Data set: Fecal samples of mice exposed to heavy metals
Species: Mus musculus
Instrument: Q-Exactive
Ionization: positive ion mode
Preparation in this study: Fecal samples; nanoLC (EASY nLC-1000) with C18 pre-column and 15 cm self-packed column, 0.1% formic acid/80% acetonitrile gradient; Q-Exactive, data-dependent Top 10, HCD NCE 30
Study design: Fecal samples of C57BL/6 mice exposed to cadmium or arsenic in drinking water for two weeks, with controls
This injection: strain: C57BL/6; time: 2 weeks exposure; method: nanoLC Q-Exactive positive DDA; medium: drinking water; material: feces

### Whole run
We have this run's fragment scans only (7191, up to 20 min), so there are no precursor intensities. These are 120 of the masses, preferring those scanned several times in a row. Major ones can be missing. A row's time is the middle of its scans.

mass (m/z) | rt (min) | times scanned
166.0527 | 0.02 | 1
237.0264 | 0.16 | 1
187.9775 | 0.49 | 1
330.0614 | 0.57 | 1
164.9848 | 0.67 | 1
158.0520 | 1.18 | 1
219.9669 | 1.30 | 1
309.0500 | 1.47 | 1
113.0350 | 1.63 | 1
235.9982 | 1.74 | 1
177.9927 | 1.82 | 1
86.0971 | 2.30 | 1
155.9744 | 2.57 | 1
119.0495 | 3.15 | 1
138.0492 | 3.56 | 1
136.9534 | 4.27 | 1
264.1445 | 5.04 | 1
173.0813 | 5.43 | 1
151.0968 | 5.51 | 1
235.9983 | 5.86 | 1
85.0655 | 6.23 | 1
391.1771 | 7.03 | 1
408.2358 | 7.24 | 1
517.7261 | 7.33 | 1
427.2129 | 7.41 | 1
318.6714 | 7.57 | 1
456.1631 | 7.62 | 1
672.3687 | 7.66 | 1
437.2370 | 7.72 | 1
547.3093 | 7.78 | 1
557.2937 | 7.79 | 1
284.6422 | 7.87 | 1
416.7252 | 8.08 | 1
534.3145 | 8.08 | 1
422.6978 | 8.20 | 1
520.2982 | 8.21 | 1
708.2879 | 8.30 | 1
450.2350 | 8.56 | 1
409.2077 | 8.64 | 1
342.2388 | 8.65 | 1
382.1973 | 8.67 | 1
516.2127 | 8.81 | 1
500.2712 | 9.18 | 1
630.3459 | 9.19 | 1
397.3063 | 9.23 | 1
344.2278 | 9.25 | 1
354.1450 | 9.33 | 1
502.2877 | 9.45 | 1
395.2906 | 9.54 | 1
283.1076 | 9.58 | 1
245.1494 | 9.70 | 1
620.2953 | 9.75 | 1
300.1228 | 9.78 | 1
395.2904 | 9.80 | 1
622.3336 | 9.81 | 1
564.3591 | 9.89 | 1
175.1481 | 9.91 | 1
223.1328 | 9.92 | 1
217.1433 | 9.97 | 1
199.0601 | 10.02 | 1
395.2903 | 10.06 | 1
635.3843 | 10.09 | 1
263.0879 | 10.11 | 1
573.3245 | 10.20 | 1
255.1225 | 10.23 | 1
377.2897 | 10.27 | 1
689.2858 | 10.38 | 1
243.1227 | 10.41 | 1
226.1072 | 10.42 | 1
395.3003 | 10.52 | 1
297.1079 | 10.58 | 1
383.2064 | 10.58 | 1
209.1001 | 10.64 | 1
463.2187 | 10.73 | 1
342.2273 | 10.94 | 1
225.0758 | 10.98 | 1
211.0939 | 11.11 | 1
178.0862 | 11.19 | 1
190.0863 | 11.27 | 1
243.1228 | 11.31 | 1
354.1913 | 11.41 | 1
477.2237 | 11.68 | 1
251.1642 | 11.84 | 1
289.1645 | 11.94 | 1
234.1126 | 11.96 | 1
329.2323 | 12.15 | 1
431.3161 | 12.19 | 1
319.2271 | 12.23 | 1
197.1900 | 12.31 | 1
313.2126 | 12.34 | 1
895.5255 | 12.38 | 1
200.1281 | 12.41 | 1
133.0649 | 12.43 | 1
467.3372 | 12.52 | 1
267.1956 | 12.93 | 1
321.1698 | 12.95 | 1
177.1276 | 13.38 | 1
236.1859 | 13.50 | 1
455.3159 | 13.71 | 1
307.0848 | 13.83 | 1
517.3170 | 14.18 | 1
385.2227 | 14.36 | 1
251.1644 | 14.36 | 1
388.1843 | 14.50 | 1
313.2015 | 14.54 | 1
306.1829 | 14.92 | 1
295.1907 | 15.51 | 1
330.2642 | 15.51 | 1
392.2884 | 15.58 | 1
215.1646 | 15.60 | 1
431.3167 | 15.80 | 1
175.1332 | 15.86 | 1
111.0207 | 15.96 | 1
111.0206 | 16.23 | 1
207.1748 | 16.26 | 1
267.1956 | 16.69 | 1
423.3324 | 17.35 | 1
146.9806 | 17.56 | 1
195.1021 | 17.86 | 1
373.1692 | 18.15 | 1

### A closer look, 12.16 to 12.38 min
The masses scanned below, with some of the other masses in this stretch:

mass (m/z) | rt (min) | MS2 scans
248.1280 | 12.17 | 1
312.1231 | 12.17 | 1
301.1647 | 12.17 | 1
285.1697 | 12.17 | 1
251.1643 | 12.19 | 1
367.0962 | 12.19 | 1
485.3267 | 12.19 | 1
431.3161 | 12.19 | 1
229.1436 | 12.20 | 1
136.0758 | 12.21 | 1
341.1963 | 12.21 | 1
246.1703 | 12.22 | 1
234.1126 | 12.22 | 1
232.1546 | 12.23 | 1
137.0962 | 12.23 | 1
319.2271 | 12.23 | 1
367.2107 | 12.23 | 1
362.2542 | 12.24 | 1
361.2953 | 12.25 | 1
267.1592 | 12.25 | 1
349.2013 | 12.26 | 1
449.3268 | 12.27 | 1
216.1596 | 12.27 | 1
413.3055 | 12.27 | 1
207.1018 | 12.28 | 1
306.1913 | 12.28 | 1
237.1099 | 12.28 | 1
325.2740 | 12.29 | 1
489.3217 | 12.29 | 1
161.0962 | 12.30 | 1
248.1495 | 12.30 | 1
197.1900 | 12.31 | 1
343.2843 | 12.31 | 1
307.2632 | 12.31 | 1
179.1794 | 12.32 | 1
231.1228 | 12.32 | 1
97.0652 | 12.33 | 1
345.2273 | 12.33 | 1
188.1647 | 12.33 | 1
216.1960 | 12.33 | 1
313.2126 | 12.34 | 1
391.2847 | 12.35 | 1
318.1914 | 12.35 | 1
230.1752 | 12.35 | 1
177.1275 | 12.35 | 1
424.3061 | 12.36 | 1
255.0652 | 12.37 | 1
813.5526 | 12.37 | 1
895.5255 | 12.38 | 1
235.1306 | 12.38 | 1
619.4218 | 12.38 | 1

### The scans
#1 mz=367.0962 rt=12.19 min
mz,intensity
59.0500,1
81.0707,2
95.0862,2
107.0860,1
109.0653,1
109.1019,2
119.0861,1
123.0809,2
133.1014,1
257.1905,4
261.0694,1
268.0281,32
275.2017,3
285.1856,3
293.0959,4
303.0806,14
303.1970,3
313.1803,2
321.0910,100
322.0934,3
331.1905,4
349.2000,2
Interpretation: Ion C16H19N2O6S+, likely [M+H]+ of C16H18N2O6S; structure open. Confidence 0.91.
Peak formulas, by exact mass:
268.0281 = C11H10NO5S+
293.0959 = C14H17N2O3S+
303.0806 = C15H15N2O3S+
321.0910 = C15H17N2O4S+

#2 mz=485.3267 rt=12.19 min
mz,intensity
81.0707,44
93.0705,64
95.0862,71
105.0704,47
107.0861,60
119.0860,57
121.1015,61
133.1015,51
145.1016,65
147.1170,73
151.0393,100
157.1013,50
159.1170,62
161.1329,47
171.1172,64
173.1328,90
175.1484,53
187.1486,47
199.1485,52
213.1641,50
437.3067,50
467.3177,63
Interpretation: Best formula C30H44O5 as [M+H]+; not identified further.
Peak formulas, by exact mass:
81.0707 = C6H9+
93.0705 = C7H9+
95.0862 = C7H11+
105.0704 = C8H9+
107.0861 = C8H11+
119.0860 = C9H11+
121.1015 = C9H13+
133.1015 = C10H13+
145.1016 = C11H13+
147.1170 = C11H15+
151.0393 = C8H7O3+
157.1013 = C12H13+
159.1170 = C12H15+
161.1329 = C12H17+
171.1172 = C13H15+
173.1328 = C13H17+
175.1484 = C13H19+
187.1486 = C14H19+
199.1485 = C15H19+
213.1641 = C16H21+
437.3067 = C29H41O3+
467.3177 = C30H43O4+

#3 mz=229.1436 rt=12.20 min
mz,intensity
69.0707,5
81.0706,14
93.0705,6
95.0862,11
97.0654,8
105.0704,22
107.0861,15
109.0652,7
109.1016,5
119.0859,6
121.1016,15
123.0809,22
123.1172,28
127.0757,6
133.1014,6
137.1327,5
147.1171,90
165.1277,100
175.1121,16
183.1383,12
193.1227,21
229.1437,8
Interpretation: Tentative: FA 12:2;O2 (C12H20O4, [M+H]+). Compound class: fatty acid.
Peak formulas, by exact mass:
69.0707 = C5H9+
81.0706 = C6H9+
93.0705 = C7H9+
95.0862 = C7H11+
97.0654 = C6H9O+
105.0704 = C8H9+
107.0861 = C8H11+
109.0652 = C7H9O+
109.1016 = C8H13+
119.0859 = C9H11+
121.1016 = C9H13+
123.0809 = C8H11O+
123.1172 = C9H15+
127.0757 = C7H11O2+
133.1014 = C10H13+
137.1327 = C10H17+
147.1171 = C11H15+
165.1277 = C11H17O+
175.1121 = C12H15O+
183.1383 = C11H19O2+
193.1227 = C12H17O2+
229.1437 = C12H21O4+ (precursor)

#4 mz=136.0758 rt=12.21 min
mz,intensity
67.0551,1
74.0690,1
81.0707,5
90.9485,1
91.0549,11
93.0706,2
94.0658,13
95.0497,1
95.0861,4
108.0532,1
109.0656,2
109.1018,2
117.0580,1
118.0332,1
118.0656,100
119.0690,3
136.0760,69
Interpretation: Composition C8H10NO+; not identified further. Confidence 1.00.
Peak formulas, by exact mass:
81.0707 = C6H9+
91.0549 = C7H7+
94.0658 = C6H8N+
118.0656 = C8H8N+
136.0760 = C8H10NO+ (precursor)

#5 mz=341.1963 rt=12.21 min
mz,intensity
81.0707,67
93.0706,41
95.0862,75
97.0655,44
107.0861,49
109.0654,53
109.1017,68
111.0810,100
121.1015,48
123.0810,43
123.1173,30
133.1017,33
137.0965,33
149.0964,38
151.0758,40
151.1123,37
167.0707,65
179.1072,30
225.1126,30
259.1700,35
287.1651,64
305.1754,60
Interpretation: Composition C18H29O6+; not identified further. Confidence 0.99.
Peak formulas, by exact mass:
81.0707 = C6H9+
93.0706 = C7H9+
95.0862 = C7H11+
97.0655 = C6H9O+
107.0861 = C8H11+
109.0654 = C7H9O+
109.1017 = C8H13+
111.0810 = C7H11O+
121.1015 = C9H13+
123.0810 = C8H11O+
123.1173 = C9H15+
133.1017 = C10H13+
137.0965 = C9H13O+
149.0964 = C10H13O+
151.0758 = C9H11O2+
151.1123 = C10H15O+
167.0707 = C9H11O3+
179.1072 = C11H15O2+
225.1126 = C12H17O4+
259.1700 = C17H23O2+
287.1651 = C18H23O3+
305.1754 = C18H25O4+

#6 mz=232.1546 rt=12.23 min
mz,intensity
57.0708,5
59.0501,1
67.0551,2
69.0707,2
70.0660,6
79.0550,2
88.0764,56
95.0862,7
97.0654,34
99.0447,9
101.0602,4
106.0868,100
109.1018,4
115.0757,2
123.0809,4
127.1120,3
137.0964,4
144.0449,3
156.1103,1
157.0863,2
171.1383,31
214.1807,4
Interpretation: Composition C11H22NO4+; not identified further. Confidence 0.99.
Peak formulas, by exact mass:
57.0708 = C4H9+
95.0862 = C7H11+
97.0654 = C6H9O+
99.0447 = C5H7O2+
101.0602 = C5H9O2+
109.1018 = C8H13+
123.0809 = C8H11O+
171.1383 = C10H19O2+

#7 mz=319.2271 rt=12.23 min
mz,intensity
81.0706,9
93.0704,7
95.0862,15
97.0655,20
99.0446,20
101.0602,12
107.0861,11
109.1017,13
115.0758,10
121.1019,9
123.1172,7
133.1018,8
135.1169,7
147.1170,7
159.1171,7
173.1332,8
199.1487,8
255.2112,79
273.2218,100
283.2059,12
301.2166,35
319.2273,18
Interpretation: Ion C20H31O3+, likely [M+H]+ of C20H30O3; structure open. Confidence 0.74. Class: Prenol lipids.
Candidates, with the chance of each:
0.12 Isosteviol, CC12CCC3C(CCC4C(C)(C(=O)O)CCCC34C)(CC1=O)C2 as [M+H]+
0.09 Steviol, C=C1CC23CCC4C(C)(C(=O)O)CCCC4(C)C2CCC1(O)C3 as [M+H]+
0.07 C=C1CCC2C(C)(C(=O)O)CCCC2(C)C1CCC(=CCO)CO as [M+H-H2O]+
0.05 CC(C)C1=CC2(O)CCC3C(C)(C)CCCC34C(=O)OC24CC1 as [M+H]+
0.67 not listed
Peak formulas, by exact mass:
81.0706 = C6H9+
93.0704 = C7H9+
95.0862 = C7H11+
97.0655 = C6H9O+
99.0446 = C5H7O2+
101.0602 = C5H9O2+
107.0861 = C8H11+
109.1017 = C8H13+
115.0758 = C6H11O2+
121.1019 = C9H13+
123.1172 = C9H15+
133.1018 = C10H13+
135.1169 = C10H15+
147.1170 = C11H15+
159.1171 = C12H15+
173.1332 = C13H17+
199.1487 = C15H19+
255.2112 = C19H27+
273.2218 = C19H29O+
283.2059 = C20H27O+
301.2166 = C20H29O2+
319.2273 = C20H31O3+ (precursor)

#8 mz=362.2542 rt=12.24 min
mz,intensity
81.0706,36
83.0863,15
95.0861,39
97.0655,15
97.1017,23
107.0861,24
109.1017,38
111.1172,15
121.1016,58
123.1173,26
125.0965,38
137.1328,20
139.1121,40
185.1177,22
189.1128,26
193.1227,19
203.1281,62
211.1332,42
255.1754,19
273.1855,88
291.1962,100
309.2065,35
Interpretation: Ion C18H36NO6+, likely [M+NH4]+ of C18H32O6; structure open. Confidence 0.96.
Candidates for C18H32O6 [M+NH4]+, with the chance of each:
0.12 delta14-10-PhytoF, CCC(O)C=CC1OC(C(O)CCCCCCCC(=O)O)CC1O
0.07 delta14-9-PhytoF, CCC(O)C=CC(O)C1CC(O)C(CCCCCCCC(=O)O)O1
0.04 FA 18:2+4O, CCC(O)C1CC(O)C(C=CC(O)CCCCCCCC(=O)O)O1
0.03 9-hydroxy-10-oxooctadecanedioic acid, O=C(O)CCCCCCCC(=O)C(O)CCCCCCCC(=O)O
0.74 not listed
Peak formulas, by exact mass:
81.0706 = C6H9+
83.0863 = C6H11+
95.0861 = C7H11+
97.0655 = C6H9O+
97.1017 = C7H13+
107.0861 = C8H11+
109.1017 = C8H13+
111.1172 = C8H15+
121.1016 = C9H13+
123.1173 = C9H15+
125.0965 = C8H13O+
137.1328 = C10H17+
139.1121 = C9H15O+
185.1177 = C10H17O3+
189.1128 = C9H17O4+
193.1227 = C12H17O2+
203.1281 = C10H19O4+
273.1855 = C18H25O2+
291.1962 = C18H27O3+
309.2065 = C18H29O4+

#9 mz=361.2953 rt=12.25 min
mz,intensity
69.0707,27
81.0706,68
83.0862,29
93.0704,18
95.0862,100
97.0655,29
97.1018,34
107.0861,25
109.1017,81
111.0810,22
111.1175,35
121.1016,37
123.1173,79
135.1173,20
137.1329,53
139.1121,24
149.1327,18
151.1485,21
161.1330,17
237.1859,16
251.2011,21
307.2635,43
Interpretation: Ion C20H41O5+, likely [M+H]+ of C20H40O5; structure open. Confidence 0.98.
Candidates for C20H40O5 [M+H]+, with the chance of each:
0.06 12,19,20-trihydroxyicosanoic acid, O=C(O)CCCCCCCCCCC(O)CCCCCCC(O)CO
0.05 O=C(O)CCCCCCCCCC(O)C(O)CCCCCCCCO (in silico)
0.89 not listed
Peak formulas, by exact mass:
69.0707 = C5H9+
81.0706 = C6H9+
83.0862 = C6H11+
93.0704 = C7H9+
95.0862 = C7H11+
97.0655 = C6H9O+
97.1018 = C7H13+
107.0861 = C8H11+
109.1017 = C8H13+
111.0810 = C7H11O+
111.1175 = C8H15+
121.1016 = C9H13+
123.1173 = C9H15+
135.1173 = C10H15+
137.1329 = C10H17+
139.1121 = C9H15O+
149.1327 = C11H17+
151.1485 = C11H19+
161.1330 = C12H17+
307.2635 = C20H35O2+

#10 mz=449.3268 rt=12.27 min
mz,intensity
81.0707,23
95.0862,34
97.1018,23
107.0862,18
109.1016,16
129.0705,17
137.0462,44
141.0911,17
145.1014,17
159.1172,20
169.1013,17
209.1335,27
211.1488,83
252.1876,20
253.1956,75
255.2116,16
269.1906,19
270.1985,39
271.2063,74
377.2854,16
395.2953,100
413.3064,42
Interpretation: Composition C27H45O5+; not identified further. Confidence 1.00. Class: Steroids and steroid derivatives.
Candidates, with the chance of each:
0.15 CC(CCCC(C)C1C(O)CC2C3C(O)CC4CC(O)CCC4(C)C3CC(O)C21C)C(=O)O as [M+H-H2O]+
0.07 7beta,12alpha-Dihydroxy-3-oxo-5beta-cholestan-26-oic acid, CC(CCCC(C)C1CCC2C3C(O)CC4CC(=O)CCC4(C)C3CC(O)C12C)C(=O)O as [M+H]+
0.78 not listed
Peak formulas, by exact mass:
81.0707 = C6H9+
95.0862 = C7H11+
97.1018 = C7H13+
107.0862 = C8H11+
109.1016 = C8H13+
129.0705 = C10H9+
141.0911 = C8H13O2+
145.1014 = C11H13+
159.1172 = C12H15+
169.1013 = C13H13+
209.1335 = C16H17+
211.1488 = C16H19+
255.2116 = C19H27+
270.1985 = C19H26O+•
271.2063 = C19H27O+
377.2854 = C27H37O+
395.2953 = C27H39O2+
413.3064 = C27H41O3+

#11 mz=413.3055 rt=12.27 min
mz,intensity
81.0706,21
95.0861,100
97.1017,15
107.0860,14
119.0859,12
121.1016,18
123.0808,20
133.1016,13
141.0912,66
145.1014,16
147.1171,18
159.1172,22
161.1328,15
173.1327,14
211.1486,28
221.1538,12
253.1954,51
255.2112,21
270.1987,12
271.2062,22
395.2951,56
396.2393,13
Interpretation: Composition C27H41O3+; not identified further. Confidence 1.00. Class: Steroids and steroid derivatives. May be an in-source fragment.
Peak formulas, by exact mass:
81.0706 = C6H9+
95.0861 = C7H11+
97.1017 = C7H13+
107.0860 = C8H11+
119.0859 = C9H11+
121.1016 = C9H13+
123.0808 = C8H11O+
133.1016 = C10H13+
141.0912 = C8H13O2+
145.1014 = C11H13+
147.1171 = C11H15+
159.1172 = C12H15+
161.1328 = C12H17+
173.1327 = C13H17+
211.1486 = C16H19+
221.1538 = C14H21O2+
253.1954 = C19H25+
255.2112 = C19H27+
270.1987 = C19H26O+•
271.2062 = C19H27O+
395.2951 = C27H39O2+

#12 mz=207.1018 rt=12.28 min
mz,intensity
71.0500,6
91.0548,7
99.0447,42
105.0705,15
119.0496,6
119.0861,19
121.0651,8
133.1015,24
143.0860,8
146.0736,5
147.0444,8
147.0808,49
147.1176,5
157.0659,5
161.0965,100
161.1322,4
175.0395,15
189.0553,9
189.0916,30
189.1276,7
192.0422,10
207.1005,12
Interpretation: Composition C12H15O3+; not identified further. Confidence 1.00.
Peak formulas, by exact mass:
71.0500 = C4H7O+
91.0548 = C7H7+
99.0447 = C5H7O2+
105.0705 = C8H9+
119.0496 = C8H7O+
119.0861 = C9H11+
121.0651 = C8H9O+
133.1015 = C10H13+
143.0860 = C11H11+
147.0444 = C9H7O2+
147.0808 = C10H11O+
157.0659 = C11H9O+
161.0965 = C11H13O+
189.0916 = C12H13O2+
207.1005 = C12H15O3+ (precursor)

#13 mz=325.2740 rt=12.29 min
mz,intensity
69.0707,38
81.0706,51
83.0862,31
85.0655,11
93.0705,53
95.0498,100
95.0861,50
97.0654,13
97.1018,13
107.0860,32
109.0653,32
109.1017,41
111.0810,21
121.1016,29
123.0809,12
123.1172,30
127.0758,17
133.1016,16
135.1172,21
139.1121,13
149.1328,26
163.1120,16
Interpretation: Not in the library, but it fragments like Chaulmoogric Acid (O=C(O)CCCCCCCCCCCCC1C=CCC1) offset by +44.0262 = +C2H4O. Likely C20H36O3, observed as [M+H]+. Treat the relationship as a lead only.
Peak formulas, by exact mass:
69.0707 = C5H9+
81.0706 = C6H9+
83.0862 = C6H11+
93.0705 = C7H9+
95.0498 = C6H7O+
95.0861 = C7H11+
97.0654 = C6H9O+
97.1018 = C7H13+
107.0860 = C8H11+
109.0653 = C7H9O+
109.1017 = C8H13+
111.0810 = C7H11O+
121.1016 = C9H13+
123.0809 = C8H11O+
123.1172 = C9H15+
127.0758 = C7H11O2+
133.1016 = C10H13+
135.1172 = C10H15+
139.1121 = C9H15O+
149.1328 = C11H17+
163.1120 = C11H15O+

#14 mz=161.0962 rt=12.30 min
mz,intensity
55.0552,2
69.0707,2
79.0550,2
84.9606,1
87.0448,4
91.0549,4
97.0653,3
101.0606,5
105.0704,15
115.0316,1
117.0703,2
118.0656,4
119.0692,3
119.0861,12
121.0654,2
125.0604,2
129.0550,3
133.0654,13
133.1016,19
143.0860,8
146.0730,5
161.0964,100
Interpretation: Composition C11H13O+; not identified further. Confidence 0.99.
Peak formulas, by exact mass:
55.0552 = C4H7+
69.0707 = C5H9+
79.0550 = C6H7+
91.0549 = C7H7+
97.0653 = C6H9O+
105.0704 = C8H9+
117.0703 = C9H9+
119.0861 = C9H11+
121.0654 = C8H9O+
133.0654 = C9H9O+
133.1016 = C10H13+
143.0860 = C11H11+
146.0730 = C10H10O+•
161.0964 = C11H13O+ (precursor)

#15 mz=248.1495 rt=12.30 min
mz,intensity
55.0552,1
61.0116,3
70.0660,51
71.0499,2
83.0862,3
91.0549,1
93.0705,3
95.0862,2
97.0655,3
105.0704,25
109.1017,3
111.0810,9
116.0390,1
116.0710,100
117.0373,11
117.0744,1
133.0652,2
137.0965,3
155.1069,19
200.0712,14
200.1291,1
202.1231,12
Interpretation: Composition C11H22NO5+; not identified further. Confidence 0.99. Class: Carboxylic acids and derivatives.
Peak formulas, by exact mass:
70.0660 = C4H8N+
105.0704 = C8H9+
111.0810 = C7H11O+
116.0710 = C5H10NO2+
155.1069 = C9H15O2+

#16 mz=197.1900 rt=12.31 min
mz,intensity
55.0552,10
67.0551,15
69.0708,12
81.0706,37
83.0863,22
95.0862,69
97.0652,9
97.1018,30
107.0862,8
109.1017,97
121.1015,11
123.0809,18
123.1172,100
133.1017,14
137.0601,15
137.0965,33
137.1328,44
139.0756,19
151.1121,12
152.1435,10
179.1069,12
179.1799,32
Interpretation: Ion C13H25O+, likely [M+H]+ of C13H24O; structure open. Confidence 0.96.
Candidates for C13H24O [M+H]+, with the chance of each:
0.10 4-(2,6,6-Trimethyl-1-cyclohexenyl)-2-butanol, CC1=C(CCC(C)O)C(C)(C)CCC1
0.06 2,6-dimethyl-2-(4-methylpent-4-enyl)oxane, C=C(C)CCCC1(C)CCCC(C)O1
0.84 not listed
Peak formulas, by exact mass:
55.0552 = C4H7+
67.0551 = C5H7+
69.0708 = C5H9+
81.0706 = C6H9+
83.0863 = C6H11+
95.0862 = C7H11+
97.0652 = C6H9O+
97.1018 = C7H13+
107.0862 = C8H11+
109.1017 = C8H13+
123.1172 = C9H15+
137.1328 = C10H17+
179.1799 = C13H23+

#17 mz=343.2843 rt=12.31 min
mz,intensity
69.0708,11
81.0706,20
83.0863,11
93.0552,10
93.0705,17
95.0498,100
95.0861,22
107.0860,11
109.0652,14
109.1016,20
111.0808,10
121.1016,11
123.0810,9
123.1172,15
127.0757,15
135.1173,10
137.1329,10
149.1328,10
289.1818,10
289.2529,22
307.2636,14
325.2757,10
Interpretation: Elutes with scan 9, and together they fit one molecule, C20H40O5, as [M+H]+ there and [M+H-H2O]+ here. That would make the ion C20H39O4+.
Peak formulas, by exact mass:
69.0708 = C5H9+
81.0706 = C6H9+
83.0863 = C6H11+
93.0552 = C3H9O3+
93.0705 = C7H9+
95.0498 = C6H7O+
95.0861 = C7H11+
107.0860 = C8H11+
109.0652 = C7H9O+
109.1016 = C8H13+
111.0808 = C7H11O+
121.1016 = C9H13+
123.0810 = C8H11O+
123.1172 = C9H15+
127.0757 = C7H11O2+
135.1173 = C10H15+
137.1329 = C10H17+
149.1328 = C11H17+
289.2529 = C20H33O+
307.2636 = C20H35O2+
325.2757 = C20H37O3+

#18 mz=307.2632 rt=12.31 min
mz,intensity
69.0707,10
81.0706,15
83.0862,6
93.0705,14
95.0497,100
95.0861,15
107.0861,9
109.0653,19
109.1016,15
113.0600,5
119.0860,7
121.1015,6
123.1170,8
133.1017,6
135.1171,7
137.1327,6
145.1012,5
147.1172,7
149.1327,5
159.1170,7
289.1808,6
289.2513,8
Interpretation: Composition C20H35O2+; not identified further. Confidence 1.00.
Peak formulas, by exact mass:
69.0707 = C5H9+
81.0706 = C6H9+
83.0862 = C6H11+
93.0705 = C7H9+
95.0497 = C6H7O+
95.0861 = C7H11+
107.0861 = C8H11+
109.0653 = C7H9O+
109.1016 = C8H13+
113.0600 = C6H9O2+
119.0860 = C9H11+
121.1015 = C9H13+
123.1170 = C9H15+
133.1017 = C10H13+
135.1171 = C10H15+
137.1327 = C10H17+
145.1012 = C11H13+
147.1172 = C11H15+
149.1327 = C11H17+
159.1170 = C12H15+

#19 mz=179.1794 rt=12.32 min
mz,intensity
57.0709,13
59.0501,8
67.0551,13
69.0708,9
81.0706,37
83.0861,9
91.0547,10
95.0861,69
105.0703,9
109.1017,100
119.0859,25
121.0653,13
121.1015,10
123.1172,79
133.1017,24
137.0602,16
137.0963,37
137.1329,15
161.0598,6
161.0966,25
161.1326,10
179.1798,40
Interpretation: Elutes with scan 16, and the two masses fit one molecule, C13H24O, as [M+H]+ there and [M+H-H2O]+ here. So this ion is probably C13H23+.
Peak formulas, by exact mass:
57.0709 = C4H9+
67.0551 = C5H7+
69.0708 = C5H9+
81.0706 = C6H9+
83.0861 = C6H11+
95.0861 = C7H11+
109.1017 = C8H13+
121.1015 = C9H13+
123.1172 = C9H15+
137.1329 = C10H17+
179.1798 = C13H23+ (precursor)

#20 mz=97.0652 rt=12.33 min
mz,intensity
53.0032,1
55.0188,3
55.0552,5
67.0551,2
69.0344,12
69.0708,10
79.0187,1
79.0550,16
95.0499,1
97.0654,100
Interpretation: Composition C6H9O+; not identified further. Confidence 1.00.
Peak formulas, by exact mass:
53.0032 = C3HO+
55.0188 = C3H3O+
55.0552 = C4H7+
67.0551 = C5H7+
69.0344 = C4H5O+
69.0708 = C5H9+
79.0550 = C6H7+
97.0654 = C6H9O+ (precursor)

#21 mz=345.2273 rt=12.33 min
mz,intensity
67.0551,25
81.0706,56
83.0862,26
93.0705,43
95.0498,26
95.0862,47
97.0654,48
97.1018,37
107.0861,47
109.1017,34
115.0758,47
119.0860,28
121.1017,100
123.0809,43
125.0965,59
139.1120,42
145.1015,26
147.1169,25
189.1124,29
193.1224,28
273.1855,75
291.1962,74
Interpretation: Ion C18H33O6+, likely [M+H]+ of C18H32O6; structure open. Confidence 0.95.
Candidates for C18H32O6 [M+H]+, with the chance of each:
0.13 delta14-9-PhytoF, CCC(O)C=CC(O)C1CC(O)C(CCCCCCCC(=O)O)O1
0.08 FA 18:2+4O, CCC(O)C1CC(O)C(C=CC(O)CCCCCCCC(=O)O)O1
0.06 delta10-13-PhytoF, CCC1OC(C(O)C=CC(O)CCCCCCCC(=O)O)CC1O
0.04 delta14-10-PhytoF, CCC(O)C=CC1OC(C(O)CCCCCCCC(=O)O)CC1O
0.69 not listed
Peak formulas, by exact mass:
67.0551 = C5H7+
81.0706 = C6H9+
83.0862 = C6H11+
93.0705 = C7H9+
95.0498 = C6H7O+
95.0862 = C7H11+
97.0654 = C6H9O+
97.1018 = C7H13+
107.0861 = C8H11+
109.1017 = C8H13+
115.0758 = C6H11O2+
119.0860 = C9H11+
121.1017 = C9H13+
123.0809 = C8H11O+
125.0965 = C8H13O+
139.1120 = C9H15O+
145.1015 = C11H13+
147.1169 = C11H15+
189.1124 = C9H17O4+
273.1855 = C18H25O2+
291.1962 = C18H27O3+

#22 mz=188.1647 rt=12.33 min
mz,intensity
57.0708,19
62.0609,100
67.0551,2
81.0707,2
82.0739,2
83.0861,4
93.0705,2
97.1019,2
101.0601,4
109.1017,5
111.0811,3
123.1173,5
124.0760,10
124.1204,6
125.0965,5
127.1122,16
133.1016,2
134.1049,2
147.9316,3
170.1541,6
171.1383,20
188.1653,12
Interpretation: Ion C10H22NO2+, likely [M+H]+ of C10H21NO2; structure open. Confidence 0.99.
Candidates for C10H21NO2 [M+H]+, with the chance of each:
0.49 NAE 8:0, CCCCCCCC(=O)NCCO
0.51 not listed
Peak formulas, by exact mass:
57.0708 = C4H9+
62.0609 = C2H8NO+
83.0861 = C6H11+
109.1017 = C8H13+
123.1173 = C9H15+
125.0965 = C8H13O+
127.1122 = C8H15O+
170.1541 = C10H20NO+
171.1383 = C10H19O2+
188.1653 = C10H22NO2+ (precursor)

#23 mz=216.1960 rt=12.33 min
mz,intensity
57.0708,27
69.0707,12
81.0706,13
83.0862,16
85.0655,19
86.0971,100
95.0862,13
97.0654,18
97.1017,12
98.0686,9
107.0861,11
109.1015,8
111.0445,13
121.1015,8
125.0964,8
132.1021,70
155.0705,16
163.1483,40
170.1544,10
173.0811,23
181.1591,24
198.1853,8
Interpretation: Composition C12H26NO2+; not identified further. Confidence 1.00.
Peak formulas, by exact mass:
57.0708 = C4H9+
69.0707 = C5H9+
81.0706 = C6H9+
83.0862 = C6H11+
85.0655 = C5H9O+
86.0971 = C5H12N+
95.0862 = C7H11+
97.0654 = C6H9O+
97.1017 = C7H13+
107.0861 = C8H11+
109.1015 = C8H13+
121.1015 = C9H13+
132.1021 = C6H14NO2+
163.1483 = C12H19+
170.1544 = C10H20NO+
181.1591 = C12H21O+
198.1853 = C12H24NO+

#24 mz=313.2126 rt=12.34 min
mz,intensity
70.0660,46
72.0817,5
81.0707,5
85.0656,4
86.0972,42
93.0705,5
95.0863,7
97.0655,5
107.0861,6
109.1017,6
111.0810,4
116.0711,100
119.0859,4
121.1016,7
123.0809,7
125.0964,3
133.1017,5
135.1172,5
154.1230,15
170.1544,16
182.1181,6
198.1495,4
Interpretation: Ion C16H29N2O4+, likely [M+H]+ of C16H28N2O4; structure open. Confidence 0.99. Class: Carboxylic acids and derivatives.
Peak formulas, by exact mass:
70.0660 = C4H8N+
72.0817 = C4H10N+
81.0707 = C6H9+
86.0972 = C5H12N+
93.0705 = C7H9+
95.0863 = C7H11+
97.0655 = C6H9O+
107.0861 = C8H11+
109.1017 = C8H13+
111.0810 = C7H11O+
116.0711 = C5H10NO2+
121.1016 = C9H13+
123.0809 = C8H11O+
133.1017 = C10H13+
135.1172 = C10H15+
154.1230 = C9H16NO+
170.1544 = C10H20NO+
182.1181 = C10H16NO2+

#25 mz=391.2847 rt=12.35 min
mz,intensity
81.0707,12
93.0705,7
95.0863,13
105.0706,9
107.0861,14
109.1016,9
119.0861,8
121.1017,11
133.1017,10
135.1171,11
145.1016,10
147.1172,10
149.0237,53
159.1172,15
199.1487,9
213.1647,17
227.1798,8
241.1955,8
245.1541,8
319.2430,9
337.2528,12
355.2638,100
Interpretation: Ion C24H39O4+, likely [M+H]+ of C24H38O4; structure open. Confidence 0.77.
Candidates for C24H38O4 [M+H]+, with the chance of each:
0.09 CC(CCC(=O)O)C1CCC2C3CC(=O)C4CC(O)CCC4(C)C3CCC12C
0.05 3beta,7beta-Dihydroxychol-5-en-24-oic Acid, CC(CCC(=O)O)C1CCC2C3C(O)C=C4CC(O)CCC4(C)C3CCC12C
0.86 not listed
Peak formulas, by exact mass:
81.0707 = C6H9+
93.0705 = C7H9+
95.0863 = C7H11+
105.0706 = C8H9+
107.0861 = C8H11+
109.1016 = C8H13+
119.0861 = C9H11+
121.1017 = C9H13+
133.1017 = C10H13+
135.1171 = C10H15+
145.1016 = C11H13+
147.1172 = C11H15+
149.0237 = C8H5O3+
159.1172 = C12H15+
199.1487 = C15H19+
213.1647 = C16H21+
227.1798 = C17H23+
241.1955 = C18H25+
245.1541 = C16H21O2+
319.2430 = C24H31+
337.2528 = C24H33O+
355.2638 = C24H35O2+

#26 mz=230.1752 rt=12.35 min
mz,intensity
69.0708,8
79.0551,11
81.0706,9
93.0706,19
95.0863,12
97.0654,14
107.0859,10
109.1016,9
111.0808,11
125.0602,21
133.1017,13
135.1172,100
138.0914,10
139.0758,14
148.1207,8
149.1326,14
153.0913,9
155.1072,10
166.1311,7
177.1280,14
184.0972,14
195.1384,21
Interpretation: Ion C12H24NO3+, likely [M+NH4]+ of C12H20O3; structure open. Confidence 0.98.
Candidates for C12H20O3 [M+NH4]+, with the chance of each:
0.33 Dihydrojasmonic Acid, CCCCCC1C(=O)CCC1CC(=O)O
0.67 not listed
Peak formulas, by exact mass:
69.0708 = C5H9+
79.0551 = C6H7+
81.0706 = C6H9+
93.0706 = C7H9+
95.0863 = C7H11+
97.0654 = C6H9O+
107.0859 = C8H11+
109.1016 = C8H13+
111.0808 = C7H11O+
125.0602 = C7H9O2+
133.1017 = C10H13+
135.1172 = C10H15+
149.1326 = C11H17+
153.0913 = C9H13O2+
155.1072 = C9H15O2+
177.1280 = C12H17O+
195.1384 = C12H19O2+

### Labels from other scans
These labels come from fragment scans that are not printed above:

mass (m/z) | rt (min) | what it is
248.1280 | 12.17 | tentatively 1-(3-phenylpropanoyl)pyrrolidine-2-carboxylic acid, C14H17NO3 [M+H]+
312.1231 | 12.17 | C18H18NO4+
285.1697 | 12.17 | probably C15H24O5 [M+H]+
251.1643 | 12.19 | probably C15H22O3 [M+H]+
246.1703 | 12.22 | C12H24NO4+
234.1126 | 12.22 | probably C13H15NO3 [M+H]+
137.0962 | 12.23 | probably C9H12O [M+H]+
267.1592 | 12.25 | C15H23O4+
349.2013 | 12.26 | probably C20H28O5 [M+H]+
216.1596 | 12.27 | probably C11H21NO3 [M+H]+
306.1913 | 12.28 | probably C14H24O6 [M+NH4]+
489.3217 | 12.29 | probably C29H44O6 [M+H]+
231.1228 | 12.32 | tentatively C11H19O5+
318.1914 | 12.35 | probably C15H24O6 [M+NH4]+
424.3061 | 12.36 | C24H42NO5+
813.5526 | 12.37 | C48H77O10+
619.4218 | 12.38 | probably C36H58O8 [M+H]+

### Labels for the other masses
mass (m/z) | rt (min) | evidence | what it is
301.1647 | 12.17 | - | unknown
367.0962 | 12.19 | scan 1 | probably C16H18N2O6S [M+H]+
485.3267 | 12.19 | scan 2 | probably C30H44O5 [M+H]+
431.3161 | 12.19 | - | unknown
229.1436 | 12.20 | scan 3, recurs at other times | tentatively FA 12:2;O2 or an isomer, C12H20O4 [M+H]+ (perhaps background, or a peak's tail)
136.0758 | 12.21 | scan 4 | C8H10NO+
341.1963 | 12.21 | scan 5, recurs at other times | C18H29O6+ (perhaps background, or a peak's tail)
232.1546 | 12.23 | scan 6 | C11H22NO4+
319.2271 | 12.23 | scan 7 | probably C20H30O3 [M+H]+
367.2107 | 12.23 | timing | probably [M+Na]+ of the molecule that gives 362.2542 (C18H32O6)
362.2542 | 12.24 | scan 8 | probably C18H32O6 [M+NH4]+
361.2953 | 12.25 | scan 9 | probably C20H40O5 [M+H]+
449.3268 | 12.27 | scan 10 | C27H45O5+
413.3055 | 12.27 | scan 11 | C27H41O3+
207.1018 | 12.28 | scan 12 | C12H15O3+
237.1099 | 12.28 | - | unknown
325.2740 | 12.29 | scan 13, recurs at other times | probably C20H36O3 [M+H]+ (perhaps background, or a peak's tail)
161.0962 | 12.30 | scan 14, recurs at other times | C11H13O+ (perhaps background, or a peak's tail)
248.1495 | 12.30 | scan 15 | C11H22NO5+
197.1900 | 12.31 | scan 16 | probably C13H24O [M+H]+
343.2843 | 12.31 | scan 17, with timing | probably [M+H-H2O]+ of the molecule that gives 361.2953 (C20H40O5)
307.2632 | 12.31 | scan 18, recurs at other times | C20H35O2+ (perhaps background, or a peak's tail)
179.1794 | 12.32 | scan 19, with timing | probably [M+H-H2O]+ of the molecule that gives 197.1900 (C13H24O)
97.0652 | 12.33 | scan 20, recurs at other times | C6H9O+ (perhaps background, or a peak's tail)
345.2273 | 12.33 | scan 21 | probably C18H32O6 [M+H]+
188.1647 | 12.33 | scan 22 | probably C10H21NO2 [M+H]+
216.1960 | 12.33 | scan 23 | C12H26NO2+
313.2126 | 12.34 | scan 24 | probably C16H28N2O4 [M+H]+
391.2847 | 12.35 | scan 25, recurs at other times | probably C24H38O4 [M+H]+ (perhaps background, or a peak's tail)
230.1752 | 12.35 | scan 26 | probably C12H20O3 [M+NH4]+
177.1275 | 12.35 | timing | probably [M+H-2H2O]+ of the molecule that gives 230.1752 (C12H20O3)
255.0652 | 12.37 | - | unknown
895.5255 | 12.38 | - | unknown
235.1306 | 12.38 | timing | probably [M+Na]+ of the molecule that gives 230.1752 (C12H20O3)

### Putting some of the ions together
- At 12.24 min, 2 masses probably come from one molecule, C18H32O6: 362.2542 [M+NH4]+ and 367.2107 [M+Na]+.
- At 12.25 min, 2 masses probably come from one molecule, C20H40O5: 361.2953 [M+H]+ and 343.2843 [M+H-H2O]+.
- At 12.31 min, 2 masses probably come from one molecule, C13H24O: 197.1900 [M+H]+ and 179.1794 [M+H-H2O]+.
- At 12.35 min, 3 masses probably come from one molecule, C12H20O3: 230.1752 [M+NH4]+, 235.1306 [M+Na]+ and 177.1275 [M+H-2H2O]+.